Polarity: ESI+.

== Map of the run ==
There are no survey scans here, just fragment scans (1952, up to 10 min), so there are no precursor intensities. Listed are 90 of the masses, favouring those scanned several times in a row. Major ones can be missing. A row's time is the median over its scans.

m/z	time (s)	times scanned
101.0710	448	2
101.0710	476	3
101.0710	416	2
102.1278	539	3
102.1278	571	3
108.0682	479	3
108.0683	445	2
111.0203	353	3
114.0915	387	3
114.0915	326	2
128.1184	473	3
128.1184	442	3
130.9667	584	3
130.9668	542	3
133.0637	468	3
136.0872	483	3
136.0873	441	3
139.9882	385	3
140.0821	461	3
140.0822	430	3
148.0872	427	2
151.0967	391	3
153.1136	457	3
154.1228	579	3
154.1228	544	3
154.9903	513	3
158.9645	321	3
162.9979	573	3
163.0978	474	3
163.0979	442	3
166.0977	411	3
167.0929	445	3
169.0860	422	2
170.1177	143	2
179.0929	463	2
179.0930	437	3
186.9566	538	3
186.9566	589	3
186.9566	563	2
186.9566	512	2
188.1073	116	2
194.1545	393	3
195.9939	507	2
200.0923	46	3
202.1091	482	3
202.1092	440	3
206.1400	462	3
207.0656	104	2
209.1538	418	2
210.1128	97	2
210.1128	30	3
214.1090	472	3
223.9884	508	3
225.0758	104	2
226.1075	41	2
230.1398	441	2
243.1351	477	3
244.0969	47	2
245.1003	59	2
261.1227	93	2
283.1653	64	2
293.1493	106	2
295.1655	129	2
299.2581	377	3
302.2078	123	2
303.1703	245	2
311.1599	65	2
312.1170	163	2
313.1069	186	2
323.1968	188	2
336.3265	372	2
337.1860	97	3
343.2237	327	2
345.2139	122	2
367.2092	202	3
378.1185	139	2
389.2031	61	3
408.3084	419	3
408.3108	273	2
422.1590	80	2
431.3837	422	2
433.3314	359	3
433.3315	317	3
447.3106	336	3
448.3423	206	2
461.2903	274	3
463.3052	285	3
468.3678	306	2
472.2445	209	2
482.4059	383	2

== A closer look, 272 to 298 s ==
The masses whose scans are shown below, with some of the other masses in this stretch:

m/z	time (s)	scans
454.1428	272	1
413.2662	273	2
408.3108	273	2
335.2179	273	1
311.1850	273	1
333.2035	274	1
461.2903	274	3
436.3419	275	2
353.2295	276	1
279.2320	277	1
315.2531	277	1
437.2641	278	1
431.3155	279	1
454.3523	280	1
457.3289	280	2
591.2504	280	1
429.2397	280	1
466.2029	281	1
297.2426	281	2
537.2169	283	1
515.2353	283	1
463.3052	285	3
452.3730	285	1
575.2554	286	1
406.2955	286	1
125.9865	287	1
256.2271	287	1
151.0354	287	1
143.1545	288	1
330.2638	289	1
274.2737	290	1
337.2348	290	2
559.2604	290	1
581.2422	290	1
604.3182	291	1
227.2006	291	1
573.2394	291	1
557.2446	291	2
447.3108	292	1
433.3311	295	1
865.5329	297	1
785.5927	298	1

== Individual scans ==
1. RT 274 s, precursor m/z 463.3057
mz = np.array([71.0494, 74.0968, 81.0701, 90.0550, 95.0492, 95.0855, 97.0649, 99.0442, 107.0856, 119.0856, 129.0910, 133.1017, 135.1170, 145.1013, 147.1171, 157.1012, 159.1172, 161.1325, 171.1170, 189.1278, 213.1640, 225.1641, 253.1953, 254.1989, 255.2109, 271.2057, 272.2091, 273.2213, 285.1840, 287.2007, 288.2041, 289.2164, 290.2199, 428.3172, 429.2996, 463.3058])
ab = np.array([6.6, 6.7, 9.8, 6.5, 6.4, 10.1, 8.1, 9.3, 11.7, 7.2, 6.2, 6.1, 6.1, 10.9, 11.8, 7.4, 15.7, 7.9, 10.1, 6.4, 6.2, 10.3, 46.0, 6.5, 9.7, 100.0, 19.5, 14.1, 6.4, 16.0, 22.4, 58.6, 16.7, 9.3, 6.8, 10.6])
C27H43O6+; most likely C27H42O6 as [M+H]+. No structure assigned.
Peak formulas, by exact mass: 463.3058 precursor; 289.2164 C19H29O2+; 287.2007 C19H27O2+; 273.2213 C19H29O+; 271.2057 C19H27O+; 255.2109 C19H27+; 253.1953 C19H25+; 225.1641 C17H21+; 213.1640 C16H21+; 189.1278 C13H17O+; 171.1170 C13H15+; 161.1325 C12H17+; 159.1172 C12H15+; 157.1012 C12H13+; 147.1171 C11H15+; 145.1013 C11H13+; 135.1170 C10H15+; 133.1017 C10H13+; 129.0910 C7H13O2+; 119.0856 C9H11+; 107.0856 C8H11+; 99.0442 C5H7O2+; 97.0649 C6H9O+; 95.0855 C7H11+; 95.0492 C6H7O+; 81.0701 C6H9+; 71.0494 C4H7O+

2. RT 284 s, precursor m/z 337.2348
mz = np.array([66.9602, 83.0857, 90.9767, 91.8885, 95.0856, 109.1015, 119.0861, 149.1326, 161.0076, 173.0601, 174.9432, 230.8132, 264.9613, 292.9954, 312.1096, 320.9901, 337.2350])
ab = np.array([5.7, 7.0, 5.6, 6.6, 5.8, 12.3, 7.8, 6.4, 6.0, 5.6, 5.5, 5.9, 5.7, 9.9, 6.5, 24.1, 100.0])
Composition C18H34NaO4+; not identified further. This scan alone may not settle the call.

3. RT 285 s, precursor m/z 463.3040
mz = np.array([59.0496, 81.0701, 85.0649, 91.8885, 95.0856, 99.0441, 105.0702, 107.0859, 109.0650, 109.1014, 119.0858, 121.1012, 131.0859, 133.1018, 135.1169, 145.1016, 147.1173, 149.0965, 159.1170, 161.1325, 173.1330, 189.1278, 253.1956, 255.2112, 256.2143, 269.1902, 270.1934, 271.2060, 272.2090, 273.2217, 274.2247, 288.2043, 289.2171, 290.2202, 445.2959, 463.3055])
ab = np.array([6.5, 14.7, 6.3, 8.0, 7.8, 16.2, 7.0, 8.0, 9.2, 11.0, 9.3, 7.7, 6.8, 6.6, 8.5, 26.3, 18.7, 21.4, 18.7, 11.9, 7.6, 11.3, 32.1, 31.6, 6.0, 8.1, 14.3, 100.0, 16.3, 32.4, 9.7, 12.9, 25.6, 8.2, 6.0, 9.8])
C27H43O6+; most likely C27H42O6 as [M+H]+. No structure assigned.
Peak formulas, by exact mass: 463.3055 precursor; 445.2959 C27H41O5+ loss of H2O; 289.2171 C19H29O2+; 273.2217 C19H29O+; 271.2060 C19H27O+; 269.1902 C19H25O+; 255.2112 C19H27+; 253.1956 C19H25+; 189.1278 C13H17O+; 173.1330 C13H17+; 161.1325 C12H17+; 159.1170 C12H15+; 149.0965 C10H13O+; 147.1173 C11H15+; 145.1016 C11H13+; 135.1169 C10H15+; 133.1018 C10H13+; 131.0859 C10H11+; 121.1012 C9H13+; 119.0858 C9H11+; 109.1014 C8H13+; 109.0650 C7H9O+; 107.0859 C8H11+; 105.0702 C8H9+; 99.0441 C5H7O2+; 95.0856 C7H11+; 85.0649 C5H9O+; 81.0701 C6H9+; 59.0496 C3H7O+

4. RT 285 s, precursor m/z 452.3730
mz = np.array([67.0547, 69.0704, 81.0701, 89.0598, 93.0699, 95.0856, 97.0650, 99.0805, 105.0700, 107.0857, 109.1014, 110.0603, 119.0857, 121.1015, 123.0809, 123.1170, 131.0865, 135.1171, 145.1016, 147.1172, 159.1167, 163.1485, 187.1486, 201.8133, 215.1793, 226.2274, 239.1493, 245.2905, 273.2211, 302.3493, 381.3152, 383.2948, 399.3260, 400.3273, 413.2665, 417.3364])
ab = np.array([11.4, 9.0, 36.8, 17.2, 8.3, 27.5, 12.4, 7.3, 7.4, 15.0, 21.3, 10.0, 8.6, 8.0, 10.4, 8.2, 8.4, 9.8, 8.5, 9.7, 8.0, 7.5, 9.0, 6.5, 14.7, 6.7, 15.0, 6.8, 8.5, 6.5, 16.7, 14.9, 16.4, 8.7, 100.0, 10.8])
Ion formula probably C27H50NO4+.
Peak formulas, by exact mass: 417.3364 C27H45O3+ loss of H2O + NH3; 399.3260 C27H43O2+ loss of 2 H2O + NH3; 381.3152 C27H41O+; 215.1793 C16H23+; 187.1486 C14H19+; 163.1485 C12H19+; 159.1167 C12H15+; 147.1172 C11H15+; 145.1016 C11H13+; 135.1171 C10H15+; 131.0865 C10H11+; 123.1170 C9H15+; 123.0809 C8H11O+; 121.1015 C9H13+; 119.0857 C9H11+; 109.1014 C8H13+; 107.0857 C8H11+; 105.0700 C8H9+; 99.0805 C6H11O+; 97.0650 C6H9O+; 95.0856 C7H11+; 93.0699 C7H9+; 81.0701 C6H9+; 69.0704 C5H9+; 67.0547 C5H7+

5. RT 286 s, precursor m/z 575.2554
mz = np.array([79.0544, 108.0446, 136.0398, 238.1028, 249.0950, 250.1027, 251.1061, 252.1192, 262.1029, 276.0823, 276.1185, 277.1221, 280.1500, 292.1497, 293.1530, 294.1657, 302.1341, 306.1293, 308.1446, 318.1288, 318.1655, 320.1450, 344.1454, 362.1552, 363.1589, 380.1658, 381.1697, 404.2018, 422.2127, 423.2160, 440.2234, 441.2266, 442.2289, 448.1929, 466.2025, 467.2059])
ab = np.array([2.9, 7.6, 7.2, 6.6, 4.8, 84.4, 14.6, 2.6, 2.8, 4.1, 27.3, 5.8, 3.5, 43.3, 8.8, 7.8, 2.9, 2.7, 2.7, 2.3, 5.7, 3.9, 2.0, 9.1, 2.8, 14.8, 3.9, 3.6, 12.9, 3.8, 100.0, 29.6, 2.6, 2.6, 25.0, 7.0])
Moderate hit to para-Hydroxyatorvastatin, CC(C)c1c(C(=O)Nc2ccc(O)cc2)c(-c2ccccc2)c(-c2ccc(F)cc2)n1CCC(O)CC(O)CC(=O)O; C33H35FN2O6 as [M+H]+. The formula is firmer than the structure. Could also be ortho-Hydroxyatorvastatin (CC(C)c1c(C(=O)Nc2ccccc2O)c(-c2ccccc2)c(-c2ccc(F)cc2)n1CCC(O)CC(O)CC(=O)O).
Peak formulas, by exact mass: 344.1454 C23H19FNO+; 320.1450 C21H19FNO+; 318.1655 C22H21FN+; 306.1293 C20H17FNO+; 302.1341 C21H17FN+; 294.1657 C20H21FN+; 292.1497 C20H19FN+; 280.1500 C19H19FN+; 276.1185 C19H15FN+; 276.0823 C18H11FNO+; 262.1029 C18H13FN+; 252.1192 C17H15FN+; 250.1027 C17H13FN+; 238.1028 C16H13FN+; 108.0446 C6H6NO+; 79.0544 C6H7+

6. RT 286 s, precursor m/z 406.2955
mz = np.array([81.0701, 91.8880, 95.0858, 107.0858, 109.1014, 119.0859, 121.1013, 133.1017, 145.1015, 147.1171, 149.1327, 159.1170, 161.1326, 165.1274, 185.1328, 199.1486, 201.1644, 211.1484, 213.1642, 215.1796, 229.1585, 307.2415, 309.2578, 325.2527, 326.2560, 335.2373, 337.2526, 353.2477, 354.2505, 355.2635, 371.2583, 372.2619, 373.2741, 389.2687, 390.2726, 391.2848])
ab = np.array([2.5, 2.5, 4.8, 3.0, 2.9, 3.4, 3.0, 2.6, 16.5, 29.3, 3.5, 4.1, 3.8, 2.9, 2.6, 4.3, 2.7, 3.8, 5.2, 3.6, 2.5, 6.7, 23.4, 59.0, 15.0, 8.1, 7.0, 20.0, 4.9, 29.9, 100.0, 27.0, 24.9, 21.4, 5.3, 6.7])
Composition C24H40NO4+; not identified further. Likely class: Steroids and steroid derivatives.
Peak formulas, by exact mass: 389.2687 C24H37O4+ loss of NH3; 371.2583 C24H35O3+ loss of H2O + NH3; 353.2477 C24H33O2+ loss of 2 H2O + NH3; 335.2373 C24H31O+; 325.2527 C23H33O+; 309.2578 C23H33+; 307.2415 C23H31+; 213.1642 C16H21+; 199.1486 C15H19+; 159.1170 C12H15+; 147.1171 C11H15+; 145.1015 C11H13+; 95.0858 C7H11+

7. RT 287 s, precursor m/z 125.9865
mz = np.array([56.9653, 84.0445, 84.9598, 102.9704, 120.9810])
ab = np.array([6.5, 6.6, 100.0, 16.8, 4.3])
Probably not a sample metabolite as such: calcium adduct ion, CaC3H4NO2+.

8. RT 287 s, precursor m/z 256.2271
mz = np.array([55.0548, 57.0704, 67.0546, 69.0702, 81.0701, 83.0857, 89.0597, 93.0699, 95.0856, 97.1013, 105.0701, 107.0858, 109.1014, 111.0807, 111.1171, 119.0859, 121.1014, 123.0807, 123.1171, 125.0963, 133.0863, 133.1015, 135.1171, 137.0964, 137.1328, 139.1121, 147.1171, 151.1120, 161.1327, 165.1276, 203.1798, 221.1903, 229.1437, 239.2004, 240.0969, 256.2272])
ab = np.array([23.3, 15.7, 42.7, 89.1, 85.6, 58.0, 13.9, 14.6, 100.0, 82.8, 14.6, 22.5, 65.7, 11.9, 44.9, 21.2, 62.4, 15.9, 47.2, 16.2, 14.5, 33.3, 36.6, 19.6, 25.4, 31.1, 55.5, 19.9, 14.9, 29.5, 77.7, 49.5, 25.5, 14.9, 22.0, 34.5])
Composition C15H30NO2+; not identified further.
Peak formulas, by exact mass: 256.2272 precursor; 239.2004 C15H27O2+ loss of NH3; 221.1903 C15H25O+ loss of H2O + NH3; 203.1798 C15H23+ loss of 2 H2O + NH3; 161.1327 C12H17+; 139.1121 C9H15O+; 137.1328 C10H17+; 137.0964 C9H13O+; 135.1171 C10H15+; 133.1015 C10H13+; 125.0963 C8H13O+; 123.1171 C9H15+; 123.0807 C8H11O+; 121.1014 C9H13+; 119.0859 C9H11+; 111.1171 C8H15+; 111.0807 C7H11O+; 109.1014 C8H13+; 107.0858 C8H11+; 105.0701 C8H9+; 97.1013 C7H13+; 95.0856 C7H11+; 93.0699 C7H9+; 83.0857 C6H11+; 81.0701 C6H9+; 69.0702 C5H9+; 67.0546 C5H7+; 57.0704 C4H9+; 55.0548 C4H7+

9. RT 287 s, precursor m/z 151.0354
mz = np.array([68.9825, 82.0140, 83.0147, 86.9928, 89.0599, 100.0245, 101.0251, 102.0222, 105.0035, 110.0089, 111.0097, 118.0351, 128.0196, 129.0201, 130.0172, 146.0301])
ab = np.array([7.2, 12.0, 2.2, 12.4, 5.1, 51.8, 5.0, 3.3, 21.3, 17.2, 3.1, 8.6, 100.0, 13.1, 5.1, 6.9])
Probably not a sample metabolite as such: magnesium adduct ion, MgC5H7N2O2+.

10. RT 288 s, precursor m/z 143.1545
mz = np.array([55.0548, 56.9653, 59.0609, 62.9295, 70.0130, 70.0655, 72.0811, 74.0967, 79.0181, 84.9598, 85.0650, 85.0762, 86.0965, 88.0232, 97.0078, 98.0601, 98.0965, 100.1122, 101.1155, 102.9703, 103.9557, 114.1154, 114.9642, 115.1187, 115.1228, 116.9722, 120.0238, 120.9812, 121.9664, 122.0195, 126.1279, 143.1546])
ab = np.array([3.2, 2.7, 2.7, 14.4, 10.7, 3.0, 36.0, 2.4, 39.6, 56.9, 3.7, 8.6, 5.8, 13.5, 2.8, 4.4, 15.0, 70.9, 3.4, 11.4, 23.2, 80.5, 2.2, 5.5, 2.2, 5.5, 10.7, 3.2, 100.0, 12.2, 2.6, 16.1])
C8H19N2+; most likely C8H18N2 as [M+H]+. No structure assigned. Some main peaks are unassigned, so the spectrum may be mixed.

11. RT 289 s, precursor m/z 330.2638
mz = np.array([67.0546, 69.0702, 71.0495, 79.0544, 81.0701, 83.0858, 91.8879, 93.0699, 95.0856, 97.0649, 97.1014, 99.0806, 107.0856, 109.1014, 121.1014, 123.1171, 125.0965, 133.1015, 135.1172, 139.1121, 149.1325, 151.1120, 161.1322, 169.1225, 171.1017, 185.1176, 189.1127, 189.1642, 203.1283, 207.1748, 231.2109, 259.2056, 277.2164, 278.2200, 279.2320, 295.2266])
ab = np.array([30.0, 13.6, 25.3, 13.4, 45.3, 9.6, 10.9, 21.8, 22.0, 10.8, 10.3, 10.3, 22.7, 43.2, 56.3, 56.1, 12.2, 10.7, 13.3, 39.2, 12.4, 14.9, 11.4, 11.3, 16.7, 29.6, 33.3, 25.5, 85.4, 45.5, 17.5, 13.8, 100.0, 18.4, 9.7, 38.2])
C18H36NO4+; most likely C18H32O4 as [M+NH4]+. No structure assigned.
Peak formulas, by exact mass: 295.2266 C18H31O3+ loss of H2O + NH3; 277.2164 C18H29O2+ loss of 2 H2O + NH3; 259.2056 C18H27O+; 231.2109 C17H27+; 203.1283 C10H19O4+; 189.1127 C9H17O4+; 185.1176 C10H17O3+; 171.1017 C9H15O3+; 169.1225 C10H17O2+; 161.1322 C12H17+; 151.1120 C10H15O+; 149.1325 C11H17+; 139.1121 C9H15O+; 135.1172 C10H15+; 133.1015 C10H13+; 125.0965 C8H13O+; 123.1171 C9H15+; 121.1014 C9H13+; 109.1014 C8H13+; 107.0856 C8H11+; 99.0806 C6H11O+; 97.1014 C7H13+; 97.0649 C6H9O+; 95.0856 C7H11+; 93.0699 C7H9+; 83.0858 C6H11+; 81.0701 C6H9+; 79.0544 C6H7+; 71.0495 C4H7O+; 69.0702 C5H9+; 67.0546 C5H7+

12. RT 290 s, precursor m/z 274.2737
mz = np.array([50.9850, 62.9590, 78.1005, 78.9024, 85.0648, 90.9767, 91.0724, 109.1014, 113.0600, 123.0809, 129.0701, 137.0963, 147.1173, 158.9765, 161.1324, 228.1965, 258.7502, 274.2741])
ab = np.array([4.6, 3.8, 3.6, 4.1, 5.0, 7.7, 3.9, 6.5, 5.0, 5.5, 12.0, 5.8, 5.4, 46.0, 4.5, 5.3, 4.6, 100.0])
Ion formula probably C16H36NO2+. This scan alone may not settle the call.

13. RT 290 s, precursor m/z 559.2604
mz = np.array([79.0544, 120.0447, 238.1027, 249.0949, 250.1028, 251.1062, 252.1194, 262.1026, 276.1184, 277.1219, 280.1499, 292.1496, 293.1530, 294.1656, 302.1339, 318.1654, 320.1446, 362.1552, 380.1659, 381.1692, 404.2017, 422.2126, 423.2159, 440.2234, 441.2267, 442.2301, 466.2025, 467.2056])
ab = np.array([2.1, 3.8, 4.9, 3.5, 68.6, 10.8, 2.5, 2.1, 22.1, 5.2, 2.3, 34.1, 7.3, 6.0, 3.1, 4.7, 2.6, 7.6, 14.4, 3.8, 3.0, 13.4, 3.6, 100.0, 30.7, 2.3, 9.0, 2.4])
C33H36FN2O5+; most likely C33H35FN2O5 as [M+H]+. No structure assigned. Likely class: Pyrroles.
Peak formulas, by exact mass: 318.1654 C22H21FN+; 294.1656 C20H21FN+; 292.1496 C20H19FN+; 276.1184 C19H15FN+; 250.1028 C17H13FN+; 238.1027 C16H13FN+

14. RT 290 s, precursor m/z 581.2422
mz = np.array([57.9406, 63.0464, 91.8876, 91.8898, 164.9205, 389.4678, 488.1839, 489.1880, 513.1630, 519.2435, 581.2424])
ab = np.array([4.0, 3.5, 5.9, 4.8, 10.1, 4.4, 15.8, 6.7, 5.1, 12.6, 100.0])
Comes out with scan 13, and together they fit one molecule, C33H35FN2O5, as [M+H]+ there and [M+Na]+ here. So this ion is probably C33H35FN2NaO5+.

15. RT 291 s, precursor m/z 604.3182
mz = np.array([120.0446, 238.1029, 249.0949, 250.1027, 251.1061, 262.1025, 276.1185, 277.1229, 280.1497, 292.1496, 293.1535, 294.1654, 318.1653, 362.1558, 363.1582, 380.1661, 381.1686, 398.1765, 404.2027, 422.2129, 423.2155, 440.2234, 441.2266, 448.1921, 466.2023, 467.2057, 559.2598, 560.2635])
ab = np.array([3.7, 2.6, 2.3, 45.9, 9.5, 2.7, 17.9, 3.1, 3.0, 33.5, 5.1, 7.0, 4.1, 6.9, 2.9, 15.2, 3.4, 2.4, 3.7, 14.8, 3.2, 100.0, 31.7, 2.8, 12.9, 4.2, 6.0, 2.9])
C35H43FN3O5+; most likely C35H39FN2O5 as [M+NH4]+. No structure assigned.
Peak formulas, by exact mass: 559.2598 C33H36FN2O5+ loss of C2H7N; 466.2023 C27H29FNO5+; 362.1558 C23H21FNO2+; 318.1653 C22H21FN+; 294.1654 C20H21FN+; 292.1496 C20H19FN+; 276.1185 C19H15FN+; 250.1027 C17H13FN+
Ranked candidates for C35H39FN2O5 [M+NH4]+: 13% CCOC(=O)CC(O)CC(O)CCn1c(-c2ccc(F)cc2)c(-c2ccccc2)c(C(=O)Nc2ccccc2)c1C(C)C; 87% other

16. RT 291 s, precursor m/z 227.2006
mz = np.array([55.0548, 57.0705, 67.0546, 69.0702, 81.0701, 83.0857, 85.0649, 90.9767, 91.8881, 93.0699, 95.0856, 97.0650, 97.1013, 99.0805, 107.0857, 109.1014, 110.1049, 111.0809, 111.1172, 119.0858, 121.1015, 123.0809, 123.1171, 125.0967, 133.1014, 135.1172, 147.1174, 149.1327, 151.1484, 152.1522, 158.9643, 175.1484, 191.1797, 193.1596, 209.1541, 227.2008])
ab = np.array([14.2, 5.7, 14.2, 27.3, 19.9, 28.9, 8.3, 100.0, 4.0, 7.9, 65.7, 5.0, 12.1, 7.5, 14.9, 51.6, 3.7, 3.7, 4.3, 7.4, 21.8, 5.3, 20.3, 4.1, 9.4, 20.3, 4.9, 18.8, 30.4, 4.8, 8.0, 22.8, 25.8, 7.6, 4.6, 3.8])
C14H27O2+; most likely C14H26O2 as [M+H]+. No structure assigned.
Peak formulas, by exact mass: 227.2008 precursor; 193.1596 C13H21O+; 191.1797 C14H23+ loss of 2 H2O; 175.1484 C13H19+; 151.1484 C11H19+ loss of C3H8O2; 149.1327 C11H17+; 147.1174 C11H15+; 125.0967 C8H13O+; 123.1171 C9H15+; 123.0809 C8H11O+; 121.1015 C9H13+; 119.0858 C9H11+; 111.1172 C8H15+; 109.1014 C8H13+; 107.0857 C8H11+; 99.0805 C6H11O+; 97.1013 C7H13+; 97.0650 C6H9O+; 95.0856 C7H11+; 93.0699 C7H9+; 85.0649 C5H9O+; 83.0857 C6H11+; 81.0701 C6H9+; 69.0702 C5H9+; 67.0546 C5H7+; 57.0705 C4H9+; 55.0548 C4H7+

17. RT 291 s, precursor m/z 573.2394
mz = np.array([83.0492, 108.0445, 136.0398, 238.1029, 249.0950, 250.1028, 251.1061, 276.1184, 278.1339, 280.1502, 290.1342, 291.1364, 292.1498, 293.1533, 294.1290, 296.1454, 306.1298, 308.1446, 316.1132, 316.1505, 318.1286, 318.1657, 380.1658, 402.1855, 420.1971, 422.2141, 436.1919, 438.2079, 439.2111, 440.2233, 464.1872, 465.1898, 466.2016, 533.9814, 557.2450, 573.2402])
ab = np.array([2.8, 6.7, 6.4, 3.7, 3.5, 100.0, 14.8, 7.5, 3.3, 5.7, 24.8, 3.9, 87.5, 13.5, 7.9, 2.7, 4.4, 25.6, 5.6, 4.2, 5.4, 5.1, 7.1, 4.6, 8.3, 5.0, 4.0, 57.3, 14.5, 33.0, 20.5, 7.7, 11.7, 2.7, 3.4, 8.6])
C33H34FN2O6+; most likely C33H33FN2O6 as [M+H]+. No structure assigned. Likely class: Pyrroles.
Peak formulas, by exact mass: 573.2402 precursor; 422.2141 C26H29FNO3+; 402.1855 C29H24NO+; 318.1657 C22H21FN+; 316.1505 C22H19FN+; 306.1298 C20H17FNO+; 292.1498 C20H19FN+; 290.1342 C20H17FN+; 280.1502 C19H19FN+; 276.1184 C19H15FN+; 250.1028 C17H13FN+; 108.0445 C6H6NO+

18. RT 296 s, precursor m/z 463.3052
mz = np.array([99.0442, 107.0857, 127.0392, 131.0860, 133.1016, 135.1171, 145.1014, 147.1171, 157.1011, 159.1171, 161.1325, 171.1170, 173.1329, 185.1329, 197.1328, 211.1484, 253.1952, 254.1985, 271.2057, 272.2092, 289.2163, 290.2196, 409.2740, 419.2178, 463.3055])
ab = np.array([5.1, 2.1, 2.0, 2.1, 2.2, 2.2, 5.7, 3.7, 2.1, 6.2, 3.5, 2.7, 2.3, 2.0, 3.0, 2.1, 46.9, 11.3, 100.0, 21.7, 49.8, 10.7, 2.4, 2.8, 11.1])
C27H43O6+; most likely C27H42O6 as [M+H]+. No structure assigned.
Peak formulas, by exact mass: 463.3055 precursor; 289.2163 C19H29O2+; 271.2057 C19H27O+; 253.1952 C19H25+; 159.1171 C12H15+; 145.1014 C11H13+; 99.0442 C5H7O2+

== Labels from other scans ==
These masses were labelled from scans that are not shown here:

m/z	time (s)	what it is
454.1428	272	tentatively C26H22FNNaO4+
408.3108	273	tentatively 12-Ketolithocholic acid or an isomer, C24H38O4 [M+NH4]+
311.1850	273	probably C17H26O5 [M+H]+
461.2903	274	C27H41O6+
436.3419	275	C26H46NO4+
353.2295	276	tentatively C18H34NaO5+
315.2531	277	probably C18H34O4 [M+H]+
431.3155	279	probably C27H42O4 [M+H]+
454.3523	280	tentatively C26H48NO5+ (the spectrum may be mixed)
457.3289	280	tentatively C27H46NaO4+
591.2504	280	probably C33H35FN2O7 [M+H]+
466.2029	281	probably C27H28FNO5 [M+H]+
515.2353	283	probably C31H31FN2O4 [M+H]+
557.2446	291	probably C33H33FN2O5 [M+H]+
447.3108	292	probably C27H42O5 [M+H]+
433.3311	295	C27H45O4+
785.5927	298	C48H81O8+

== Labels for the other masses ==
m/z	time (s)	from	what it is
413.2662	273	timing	probably [M+Na]+ of the molecule that gives 408.3108 (tentatively 12-Ketolithocholic acid or an isomer)
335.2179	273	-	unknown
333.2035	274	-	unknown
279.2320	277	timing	probably [M+H-2H2O]+ of the molecule that gives 315.2531 (C18H34O4)
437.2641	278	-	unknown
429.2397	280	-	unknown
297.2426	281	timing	probably [M+H-H2O]+ of the molecule that gives 315.2531 (C18H34O4)
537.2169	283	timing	probably [M+Na]+ of the molecule that gives 515.2353 (C31H31FN2O4)
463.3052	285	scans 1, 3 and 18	probably C27H42O6 [M+H]+
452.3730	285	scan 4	tentatively C27H50NO4+
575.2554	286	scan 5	tentatively para-Hydroxyatorvastatin or an isomer, C33H35FN2O6 [M+H]+
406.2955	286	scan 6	C24H40NO4+
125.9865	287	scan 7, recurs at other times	probably a calcium adduct ion (perhaps background, or a peak's tail)
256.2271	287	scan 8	C15H30NO2+
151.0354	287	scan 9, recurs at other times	probably a magnesium adduct ion (perhaps background, or a peak's tail)
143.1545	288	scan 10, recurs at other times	probably C8H18N2 [M+H]+ (the spectrum may be mixed) (perhaps background, or a peak's tail)
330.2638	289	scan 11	probably C18H32O4 [M+NH4]+
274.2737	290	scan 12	tentatively C16H36NO2+
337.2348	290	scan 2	probably C18H34NaO4+
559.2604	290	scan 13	probably C33H35FN2O5 [M+H]+
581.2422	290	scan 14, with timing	probably [M+Na]+ of the molecule that gives 559.2604 (C33H35FN2O5)
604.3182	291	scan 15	probably C35H39FN2O5 [M+NH4]+
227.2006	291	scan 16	probably C14H26O2 [M+H]+
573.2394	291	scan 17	probably C33H33FN2O6 [M+H]+
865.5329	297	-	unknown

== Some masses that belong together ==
- At 273 s, 2 masses probably come from one molecule, tentatively 12-Ketolithocholic acid or an isomer (C24H38O4): 408.3108 [M+NH4]+ and 413.2662 [M+Na]+.
- At 277 s, 3 masses probably come from one molecule, C18H34O4: 315.2531 [M+H]+, 297.2426 [M+H-H2O]+ and 279.2320 [M+H-2H2O]+.
- At 283 s, 2 masses probably come from one molecule, C31H31FN2O4: 515.2353 [M+H]+ and 537.2169 [M+Na]+.
- At 290 s, 2 masses probably come from one molecule, C33H35FN2O5: 559.2604 [M+H]+ and 581.2422 [M+Na]+.